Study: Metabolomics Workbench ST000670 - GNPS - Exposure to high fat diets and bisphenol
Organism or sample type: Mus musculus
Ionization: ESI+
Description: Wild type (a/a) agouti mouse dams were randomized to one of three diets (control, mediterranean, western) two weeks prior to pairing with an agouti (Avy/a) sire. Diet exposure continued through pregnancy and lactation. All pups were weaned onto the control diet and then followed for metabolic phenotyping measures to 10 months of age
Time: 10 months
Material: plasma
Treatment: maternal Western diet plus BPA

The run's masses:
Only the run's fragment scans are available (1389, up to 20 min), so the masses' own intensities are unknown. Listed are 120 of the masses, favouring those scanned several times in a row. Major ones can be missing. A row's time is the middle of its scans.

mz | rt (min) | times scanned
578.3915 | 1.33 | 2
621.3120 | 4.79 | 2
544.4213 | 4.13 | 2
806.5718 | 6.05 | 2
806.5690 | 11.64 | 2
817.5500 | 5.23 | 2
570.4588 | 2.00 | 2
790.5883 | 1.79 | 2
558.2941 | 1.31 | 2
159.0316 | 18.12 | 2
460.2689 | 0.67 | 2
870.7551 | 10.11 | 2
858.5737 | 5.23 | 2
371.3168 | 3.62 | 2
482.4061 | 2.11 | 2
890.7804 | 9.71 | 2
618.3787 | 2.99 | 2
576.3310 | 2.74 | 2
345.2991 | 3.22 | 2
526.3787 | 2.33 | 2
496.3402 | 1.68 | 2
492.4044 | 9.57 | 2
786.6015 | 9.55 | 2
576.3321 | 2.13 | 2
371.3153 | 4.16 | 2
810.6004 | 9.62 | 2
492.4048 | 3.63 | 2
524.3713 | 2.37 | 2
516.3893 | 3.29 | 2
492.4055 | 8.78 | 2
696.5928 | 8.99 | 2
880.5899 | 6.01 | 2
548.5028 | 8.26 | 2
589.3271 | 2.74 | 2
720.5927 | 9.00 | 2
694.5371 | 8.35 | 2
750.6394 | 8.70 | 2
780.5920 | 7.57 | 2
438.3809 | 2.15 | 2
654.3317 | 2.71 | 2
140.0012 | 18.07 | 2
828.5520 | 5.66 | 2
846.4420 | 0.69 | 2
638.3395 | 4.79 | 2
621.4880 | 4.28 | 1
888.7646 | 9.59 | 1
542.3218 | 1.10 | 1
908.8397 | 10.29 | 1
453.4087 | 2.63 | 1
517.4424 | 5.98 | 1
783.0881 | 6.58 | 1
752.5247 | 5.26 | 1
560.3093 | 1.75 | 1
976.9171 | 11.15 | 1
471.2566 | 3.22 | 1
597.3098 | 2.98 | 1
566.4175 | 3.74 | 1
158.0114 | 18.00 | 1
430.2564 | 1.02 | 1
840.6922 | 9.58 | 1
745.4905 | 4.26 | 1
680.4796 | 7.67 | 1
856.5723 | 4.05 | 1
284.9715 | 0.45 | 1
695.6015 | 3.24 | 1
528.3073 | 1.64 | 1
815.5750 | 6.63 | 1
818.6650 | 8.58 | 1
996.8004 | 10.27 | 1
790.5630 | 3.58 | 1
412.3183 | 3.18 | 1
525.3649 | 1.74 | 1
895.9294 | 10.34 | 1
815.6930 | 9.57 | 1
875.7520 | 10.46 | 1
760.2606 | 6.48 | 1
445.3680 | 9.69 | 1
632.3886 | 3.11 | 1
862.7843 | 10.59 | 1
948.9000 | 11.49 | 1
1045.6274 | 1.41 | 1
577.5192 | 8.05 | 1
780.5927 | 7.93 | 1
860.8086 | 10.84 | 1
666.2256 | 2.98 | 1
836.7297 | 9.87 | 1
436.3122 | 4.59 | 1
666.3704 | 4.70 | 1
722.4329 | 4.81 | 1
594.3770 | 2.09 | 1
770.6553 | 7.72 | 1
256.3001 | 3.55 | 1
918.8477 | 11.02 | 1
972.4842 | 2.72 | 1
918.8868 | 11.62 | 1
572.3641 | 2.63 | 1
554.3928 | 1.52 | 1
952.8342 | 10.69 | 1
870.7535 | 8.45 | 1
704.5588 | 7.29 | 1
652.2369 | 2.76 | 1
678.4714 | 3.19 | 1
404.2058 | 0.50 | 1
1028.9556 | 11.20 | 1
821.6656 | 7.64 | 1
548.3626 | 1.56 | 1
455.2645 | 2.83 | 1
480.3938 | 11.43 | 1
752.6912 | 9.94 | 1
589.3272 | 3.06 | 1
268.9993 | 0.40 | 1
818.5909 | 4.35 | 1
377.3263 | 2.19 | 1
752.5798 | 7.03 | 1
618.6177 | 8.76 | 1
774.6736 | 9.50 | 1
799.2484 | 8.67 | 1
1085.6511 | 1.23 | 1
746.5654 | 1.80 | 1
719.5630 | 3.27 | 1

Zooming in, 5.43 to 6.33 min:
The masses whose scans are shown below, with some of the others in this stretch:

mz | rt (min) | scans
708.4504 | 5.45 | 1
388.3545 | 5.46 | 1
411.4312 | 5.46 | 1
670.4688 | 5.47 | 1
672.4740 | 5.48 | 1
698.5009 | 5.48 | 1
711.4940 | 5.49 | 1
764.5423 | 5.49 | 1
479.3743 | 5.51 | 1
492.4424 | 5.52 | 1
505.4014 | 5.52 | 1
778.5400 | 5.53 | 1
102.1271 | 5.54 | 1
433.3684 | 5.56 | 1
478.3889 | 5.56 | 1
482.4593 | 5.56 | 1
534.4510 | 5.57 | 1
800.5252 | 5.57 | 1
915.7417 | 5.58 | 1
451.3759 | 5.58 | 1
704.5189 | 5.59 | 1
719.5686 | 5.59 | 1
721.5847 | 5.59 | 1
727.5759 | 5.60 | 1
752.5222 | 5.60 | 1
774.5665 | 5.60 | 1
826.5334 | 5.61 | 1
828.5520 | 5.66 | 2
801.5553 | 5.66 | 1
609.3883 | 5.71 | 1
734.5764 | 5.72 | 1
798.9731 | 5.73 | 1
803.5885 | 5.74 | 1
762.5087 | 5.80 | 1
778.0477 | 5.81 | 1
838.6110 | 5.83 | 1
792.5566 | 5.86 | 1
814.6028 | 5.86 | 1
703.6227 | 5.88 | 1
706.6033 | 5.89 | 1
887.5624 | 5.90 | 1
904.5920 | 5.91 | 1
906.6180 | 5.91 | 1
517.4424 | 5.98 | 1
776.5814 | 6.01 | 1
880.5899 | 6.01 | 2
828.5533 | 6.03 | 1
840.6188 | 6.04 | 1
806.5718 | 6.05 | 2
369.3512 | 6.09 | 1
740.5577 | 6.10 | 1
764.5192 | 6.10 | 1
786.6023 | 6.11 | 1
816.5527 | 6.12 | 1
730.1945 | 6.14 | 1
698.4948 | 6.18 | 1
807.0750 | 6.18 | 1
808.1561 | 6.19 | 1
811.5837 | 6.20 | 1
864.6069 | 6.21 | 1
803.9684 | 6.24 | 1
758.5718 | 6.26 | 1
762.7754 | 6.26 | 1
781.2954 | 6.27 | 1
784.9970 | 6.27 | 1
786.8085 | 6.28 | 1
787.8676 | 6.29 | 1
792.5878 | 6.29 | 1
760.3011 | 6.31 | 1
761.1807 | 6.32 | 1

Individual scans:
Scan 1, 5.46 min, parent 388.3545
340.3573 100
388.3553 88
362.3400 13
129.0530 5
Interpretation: Tentatively the lipid FA 24:1 amide (C24H47NO, [M+Na]+). This ion alone may not settle the call. Confidence 0.56.
Peak formulas, by exact mass:
- m/z 340.3573 C22H46NO+ (loss of C2HNa)
- m/z 388.3553 C24H47NNaO+ precursor

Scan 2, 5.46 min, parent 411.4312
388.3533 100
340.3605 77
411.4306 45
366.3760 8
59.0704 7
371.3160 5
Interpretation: Best ion formula, uncertain: C26H55N2O+. A better scan would help confirm this.

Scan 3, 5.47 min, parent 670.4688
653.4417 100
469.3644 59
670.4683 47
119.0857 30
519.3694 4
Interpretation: Ion C40H64NO7+, likely [M+NH4]+ of C40H60O7; structure open. Confidence 0.76.
Peak formulas, by exact mass:
- m/z 119.0857 C9H11+
- m/z 469.3644 C31H49O3+
- m/z 519.3694 C31H51O6+
- m/z 653.4417 C40H61O7+ (loss of NH3)
- m/z 670.4683 C40H64NO7+ precursor

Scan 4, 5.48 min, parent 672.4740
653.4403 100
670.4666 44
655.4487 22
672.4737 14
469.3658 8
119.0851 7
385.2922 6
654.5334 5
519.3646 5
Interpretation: Best ion formula, uncertain: C40H64NO7+. What was isolated is the M+2 isotope of that ion. Confidence 0.75.

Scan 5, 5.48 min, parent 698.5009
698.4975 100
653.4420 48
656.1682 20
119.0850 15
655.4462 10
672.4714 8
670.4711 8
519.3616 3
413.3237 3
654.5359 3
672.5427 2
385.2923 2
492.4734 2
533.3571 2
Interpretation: Precursor loses C2H4 to 670.4711, C2H7N to 653.4420. By mass alone: 119.0850 C9H11+. No formula scored well. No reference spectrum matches.

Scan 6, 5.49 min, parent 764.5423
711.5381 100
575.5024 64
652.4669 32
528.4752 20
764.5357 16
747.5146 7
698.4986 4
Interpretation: Best ion formula, uncertain: C40H79NO10P+. Confidence 0.82. Class: Glycerophospholipids. A better scan would help confirm this.
Peak formulas, by exact mass:
- m/z 575.5024 C37H67O4+
- m/z 698.4986 C35H73NO10P+ (loss of C5H6)
- m/z 747.5146 C40H76O10P+ (loss of NH3)
- m/z 764.5357 C40H79NO10P+ precursor

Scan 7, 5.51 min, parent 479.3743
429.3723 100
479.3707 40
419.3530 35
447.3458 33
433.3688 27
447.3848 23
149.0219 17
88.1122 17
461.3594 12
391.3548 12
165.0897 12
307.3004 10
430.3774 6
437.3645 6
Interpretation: The ion is C29H51O5+. A better scan would help confirm this.

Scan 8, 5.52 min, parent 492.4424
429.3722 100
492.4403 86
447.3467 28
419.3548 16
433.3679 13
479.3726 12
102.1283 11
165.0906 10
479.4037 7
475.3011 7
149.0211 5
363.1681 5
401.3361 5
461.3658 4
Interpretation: Precursor loses C3H9N to 433.3679. Formula candidates: C31H58NO3+ 0.65. If C31H58NO3+: fragments: 433.3679 C28H49O3+, 429.3722 C29H49O2+, 419.3548 C27H47O3+, 165.0906 C10H13O2+, 102.1283 C6H16N+. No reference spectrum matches.

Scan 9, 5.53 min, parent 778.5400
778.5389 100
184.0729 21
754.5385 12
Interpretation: Lipid: PC 36:6 (C44H76NO8P, [M+H]+). Only the total of carbons and double bonds is known.
Peak formulas, by exact mass:
- m/z 184.0729 C5H15NO4P+
- m/z 778.5389 C44H77NO8P+ precursor

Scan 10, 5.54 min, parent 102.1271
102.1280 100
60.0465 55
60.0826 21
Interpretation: Best ion formula, uncertain: C6H16N+. A better scan would help confirm this.

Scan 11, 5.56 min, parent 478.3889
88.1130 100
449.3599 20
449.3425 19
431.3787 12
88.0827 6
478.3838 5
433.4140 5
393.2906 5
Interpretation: Best ion formula, uncertain: C29H52NO4+. Confidence 0.50.
Peak formulas, by exact mass:
- m/z 88.1130 C5H14N+
- m/z 431.3787 C28H49NO2+•
- m/z 449.3599 C28H49O4+ (loss of CH3N)
- m/z 478.3838 C29H52NO4+ precursor

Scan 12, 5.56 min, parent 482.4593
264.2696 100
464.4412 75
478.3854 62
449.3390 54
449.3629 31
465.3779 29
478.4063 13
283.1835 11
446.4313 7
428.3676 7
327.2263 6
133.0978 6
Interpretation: The ion is C30H60NO3+. A better scan would help confirm this. Some main peaks are unassigned, so the spectrum may be mixed.

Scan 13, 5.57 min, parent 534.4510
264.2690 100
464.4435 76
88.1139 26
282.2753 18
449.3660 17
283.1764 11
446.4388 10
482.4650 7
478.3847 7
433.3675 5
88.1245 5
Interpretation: Best ion formula, uncertain: C33H60NO4+. A better scan would help confirm this. Confidence 0.71.
Peak formulas, by exact mass:
- m/z 264.2690 C18H34N+
- m/z 283.1764 C15H25NO4+•
- m/z 433.3675 C28H49O3+
- m/z 464.4435 C30H58NO2+ (loss of C3H2O2)

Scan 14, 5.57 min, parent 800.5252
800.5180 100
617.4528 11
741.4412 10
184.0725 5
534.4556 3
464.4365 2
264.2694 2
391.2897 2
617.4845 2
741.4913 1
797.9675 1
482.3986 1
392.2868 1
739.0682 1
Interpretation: Elutes with scan 9, and the two masses fit one molecule, C44H76NO8P, as [M+H]+ there and [M+Na]+ here. Tentatively the lipid PC 36:6 (C44H76NO8P, [M+Na]+). Confidence 0.55.
Peak formulas, by exact mass:
- m/z 264.2694 C18H34N+
- m/z 741.4412 C41H67NaO8P+ (loss of C3H9N)
- m/z 800.5180 C44H76NNaO8P+ precursor

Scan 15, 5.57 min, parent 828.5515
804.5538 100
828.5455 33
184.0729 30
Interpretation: Best ion formula, uncertain: C48H79NO8P+.

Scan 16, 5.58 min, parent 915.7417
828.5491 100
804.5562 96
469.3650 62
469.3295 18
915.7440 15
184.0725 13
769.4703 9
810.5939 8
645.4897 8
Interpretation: The ion is C58H100NaO6+. A better scan would help confirm this. Some main peaks are unassigned, so the spectrum may be mixed.

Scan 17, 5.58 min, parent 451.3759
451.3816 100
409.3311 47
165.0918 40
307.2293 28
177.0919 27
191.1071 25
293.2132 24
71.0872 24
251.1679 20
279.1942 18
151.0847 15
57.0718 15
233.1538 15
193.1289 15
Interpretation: No formula scored well. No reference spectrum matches.

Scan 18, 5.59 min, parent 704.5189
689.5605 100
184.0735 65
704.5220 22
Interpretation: Lipid: PC 30:1 (C38H74NO8P, [M+H]+). Sum composition; the individual chains are not resolved.
Peak formulas, by exact mass:
- m/z 184.0735 C5H15NO4P+
- m/z 704.5220 C38H75NO8P+ precursor

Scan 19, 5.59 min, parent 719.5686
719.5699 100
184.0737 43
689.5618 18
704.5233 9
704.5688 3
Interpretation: Ion C39H80N2O7P+, likely [M+H]+ of C39H79N2O7P; structure open. Confidence 0.82.
Peak formulas, by exact mass:
- m/z 184.0737 C5H15NO4P+
- m/z 689.5618 C38H78N2O6P+ (loss of CH2O)
- m/z 719.5699 C39H80N2O7P+ precursor

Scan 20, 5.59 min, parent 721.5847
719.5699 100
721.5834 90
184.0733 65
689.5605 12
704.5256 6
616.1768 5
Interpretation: Best ion formula, uncertain: C39H82N2O7P+. A better scan would help confirm this.

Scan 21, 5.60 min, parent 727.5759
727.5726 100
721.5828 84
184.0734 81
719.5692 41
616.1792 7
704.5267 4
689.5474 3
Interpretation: Lipid: SM 36:3;O2 (C41H79N2O6P, [M+H]+).
Peak formulas, by exact mass:
- m/z 184.0734 C5H15NO4P+
- m/z 727.5726 C41H80N2O6P+ precursor

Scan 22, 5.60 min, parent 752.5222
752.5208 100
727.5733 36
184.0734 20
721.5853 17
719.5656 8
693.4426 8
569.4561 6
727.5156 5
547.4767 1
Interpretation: Best ion formula, uncertain: C40H76NNaO8P+. A better scan would help confirm this.

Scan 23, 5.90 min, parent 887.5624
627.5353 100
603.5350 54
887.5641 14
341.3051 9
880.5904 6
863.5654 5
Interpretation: Tentatively the lipid PI 38:4 (C47H83O13P, [M+H]+). Confidence 0.63.
Peak formulas, by exact mass:
- m/z 341.3051 C21H41O3+
- m/z 603.5350 C39H71O4+
- m/z 627.5353 C41H71O4+
- m/z 887.5641 C47H84O13P+ precursor

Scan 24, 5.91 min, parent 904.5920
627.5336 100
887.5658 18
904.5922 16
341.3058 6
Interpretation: Appears at about the same time as scan 23, and together they fit one molecule, C47H83O13P, as [M+H]+ there and [M+NH4]+ here. So this ion is probably C47H87NO13P+.
Peak formulas, by exact mass:
- m/z 341.3058 C21H41O3+
- m/z 627.5336 C41H71O4+
- m/z 887.5658 C47H84O13P+ (loss of NH3)
- m/z 904.5922 C47H87NO13P+ precursor

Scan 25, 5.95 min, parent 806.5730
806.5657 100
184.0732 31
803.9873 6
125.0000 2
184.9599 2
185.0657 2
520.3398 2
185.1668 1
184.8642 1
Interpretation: Level 3: PC 38:6 | C46H80NO8P | [M+H]+.
Peak formulas, by exact mass:
- m/z 125.0000 C2H6O4P+
- m/z 184.0732 C5H15NO4P+
- m/z 520.3398 C26H51NO7P+
- m/z 806.5657 C46H81NO8P+ precursor

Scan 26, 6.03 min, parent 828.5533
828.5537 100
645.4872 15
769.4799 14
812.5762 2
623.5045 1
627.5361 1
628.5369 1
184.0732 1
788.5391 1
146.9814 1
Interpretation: Appears at about the same time as scan 25, and together they fit one molecule, C46H80NO8P, as [M+H]+ there and [M+Na]+ here. So this ion is probably C46H80NNaO8P+.
Peak formulas, by exact mass:
- m/z 146.9814 C2H5NaO4P+
- m/z 769.4799 C43H71NaO8P+ (loss of C3H9N)
- m/z 828.5537 C46H80NNaO8P+ precursor

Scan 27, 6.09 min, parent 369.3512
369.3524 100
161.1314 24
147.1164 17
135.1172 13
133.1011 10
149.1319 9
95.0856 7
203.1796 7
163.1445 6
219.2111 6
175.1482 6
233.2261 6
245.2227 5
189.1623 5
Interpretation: The ion is C27H45+. Confidence 1.00. Class: Steroids and steroid derivatives.
Peak formulas, by exact mass:
- m/z 95.0856 C7H11+
- m/z 133.1011 C10H13+
- m/z 135.1172 C10H15+
- m/z 147.1164 C11H15+
- m/z 149.1319 C11H17+
- m/z 161.1314 C12H17+
- m/z 175.1482 C13H19+
- m/z 203.1796 C15H23+
- m/z 219.2111 C16H27+
- m/z 233.2261 C17H29+
- m/z 369.3524 C27H45+ precursor

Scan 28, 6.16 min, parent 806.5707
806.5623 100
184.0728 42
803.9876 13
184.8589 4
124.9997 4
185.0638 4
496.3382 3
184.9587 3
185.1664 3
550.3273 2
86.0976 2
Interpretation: Level 3: PC 38:6 | C46H80NO8P | [M+H]+.
Peak formulas, by exact mass:
- m/z 124.9997 C2H6O4P+
- m/z 184.0728 C5H15NO4P+
- m/z 496.3382 C24H51NO7P+
- m/z 550.3273 C30H49NO6P+
- m/z 806.5623 C46H81NO8P+ precursor

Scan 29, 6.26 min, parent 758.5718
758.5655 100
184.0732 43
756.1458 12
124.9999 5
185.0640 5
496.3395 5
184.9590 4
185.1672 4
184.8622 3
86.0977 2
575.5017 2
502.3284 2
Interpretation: PC 34:2, C42H80NO8P, [M+H]+; phosphatidylcholine by its class-specific fragments.
Peak formulas, by exact mass:
- m/z 124.9999 C2H6O4P+
- m/z 184.0732 C5H15NO4P+
- m/z 496.3395 C24H51NO7P+
- m/z 502.3284 C26H49NO6P+
- m/z 575.5017 C37H67O4+
- m/z 758.5655 C42H81NO8P+ precursor

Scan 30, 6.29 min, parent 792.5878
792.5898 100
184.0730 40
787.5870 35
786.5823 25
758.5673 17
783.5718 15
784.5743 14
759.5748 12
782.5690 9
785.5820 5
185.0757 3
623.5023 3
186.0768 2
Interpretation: Level 3: PC O-38:6 | C46H82NO7P | [M+H]+.
Peak formulas, by exact mass:
- m/z 184.0730 C5H15NO4P+
- m/z 792.5898 C46H83NO7P+ precursor

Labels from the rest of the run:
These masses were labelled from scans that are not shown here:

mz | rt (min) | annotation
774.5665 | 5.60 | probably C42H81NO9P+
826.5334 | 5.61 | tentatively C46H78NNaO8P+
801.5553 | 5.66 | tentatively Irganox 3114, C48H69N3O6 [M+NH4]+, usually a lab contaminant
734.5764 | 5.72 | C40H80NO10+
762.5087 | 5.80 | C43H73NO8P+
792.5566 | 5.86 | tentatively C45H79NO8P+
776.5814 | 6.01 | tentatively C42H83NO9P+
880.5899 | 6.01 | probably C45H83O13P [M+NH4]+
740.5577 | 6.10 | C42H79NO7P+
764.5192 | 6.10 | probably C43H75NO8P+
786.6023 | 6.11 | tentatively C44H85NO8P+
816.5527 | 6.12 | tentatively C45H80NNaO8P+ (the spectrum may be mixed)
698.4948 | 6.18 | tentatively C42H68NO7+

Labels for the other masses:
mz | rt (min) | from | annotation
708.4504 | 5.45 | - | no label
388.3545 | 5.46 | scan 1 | tentatively FA 24:1 amide, C24H47NO [M+Na]+, usually a lab contaminant
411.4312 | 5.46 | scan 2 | tentatively C26H55N2O+
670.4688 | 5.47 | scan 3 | probably C40H60O7 [M+NH4]+
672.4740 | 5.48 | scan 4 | perhaps an isotope peak of C40H64NO7+
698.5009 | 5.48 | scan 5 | no label
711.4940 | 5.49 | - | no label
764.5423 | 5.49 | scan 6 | tentatively C40H79NO10P+
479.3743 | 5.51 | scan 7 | probably C29H51O5+
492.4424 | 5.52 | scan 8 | no label
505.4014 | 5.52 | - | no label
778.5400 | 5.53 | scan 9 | PC 36:6, C44H76NO8P [M+H]+
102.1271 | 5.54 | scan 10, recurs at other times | tentatively C6H16N+ (perhaps background, or a peak's tail)
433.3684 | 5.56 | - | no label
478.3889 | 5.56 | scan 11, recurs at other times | tentatively C29H52NO4+ (perhaps background, or a peak's tail)
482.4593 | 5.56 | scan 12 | probably C30H60NO3+ (the spectrum may be mixed)
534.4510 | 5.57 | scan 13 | tentatively C33H60NO4+
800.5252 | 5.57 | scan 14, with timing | probably [M+Na]+ of the molecule that gives 778.5400 (PC 36:6)
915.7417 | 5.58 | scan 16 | probably C58H100NaO6+ (the spectrum may be mixed)
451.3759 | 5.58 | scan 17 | no label
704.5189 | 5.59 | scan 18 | PC 30:1, C38H74NO8P [M+H]+
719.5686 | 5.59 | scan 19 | probably C39H79N2O7P [M+H]+
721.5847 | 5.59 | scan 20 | tentatively C39H82N2O7P+
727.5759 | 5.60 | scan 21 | SM 36:3;O2, C41H79N2O6P [M+H]+
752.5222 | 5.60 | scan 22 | tentatively C40H76NNaO8P+
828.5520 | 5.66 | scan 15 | tentatively C48H79NO8P+
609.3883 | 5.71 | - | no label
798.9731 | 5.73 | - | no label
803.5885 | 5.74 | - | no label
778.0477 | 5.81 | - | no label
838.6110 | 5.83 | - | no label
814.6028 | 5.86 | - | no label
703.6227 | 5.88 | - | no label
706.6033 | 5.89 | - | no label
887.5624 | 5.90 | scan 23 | tentatively PI 38:4, C47H83O13P [M+H]+
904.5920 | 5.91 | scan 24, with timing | probably [M+NH4]+ of the molecule that gives 887.5624 (tentatively PI 38:4)
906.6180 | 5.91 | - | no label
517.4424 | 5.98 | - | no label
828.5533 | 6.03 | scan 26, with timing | probably [M+Na]+ of the molecule that gives 806.5718 (PC 38:6)
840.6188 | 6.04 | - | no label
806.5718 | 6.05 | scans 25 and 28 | PC 38:6, C46H80NO8P [M+H]+
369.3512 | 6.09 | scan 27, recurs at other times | C27H45+ (perhaps background, or a peak's tail)
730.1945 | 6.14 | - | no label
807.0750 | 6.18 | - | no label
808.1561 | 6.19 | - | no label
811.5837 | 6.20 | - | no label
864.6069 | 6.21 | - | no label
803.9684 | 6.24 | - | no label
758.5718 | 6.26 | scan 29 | PC 34:2, C42H80NO8P [M+H]+
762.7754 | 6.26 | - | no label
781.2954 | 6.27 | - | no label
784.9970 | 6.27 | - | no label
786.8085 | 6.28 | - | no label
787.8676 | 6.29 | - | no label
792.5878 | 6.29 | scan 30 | PC O-38:6, C46H82NO7P [M+H]+
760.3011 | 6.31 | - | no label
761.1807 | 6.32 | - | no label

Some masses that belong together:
- At 5.53 min, 2 masses probably come from one molecule, PC 36:6 (C44H76NO8P): 778.5400 [M+H]+ and 800.5252 [M+Na]+.
- At 5.90 min, 2 masses probably come from one molecule, tentatively PI 38:4 (C47H83O13P): 887.5624 [M+H]+ and 904.5920 [M+NH4]+.
- At 6.05 min, 2 masses probably come from one molecule, PC 38:6 (C46H80NO8P): 806.5718 [M+H]+ and 828.5533 [M+Na]+.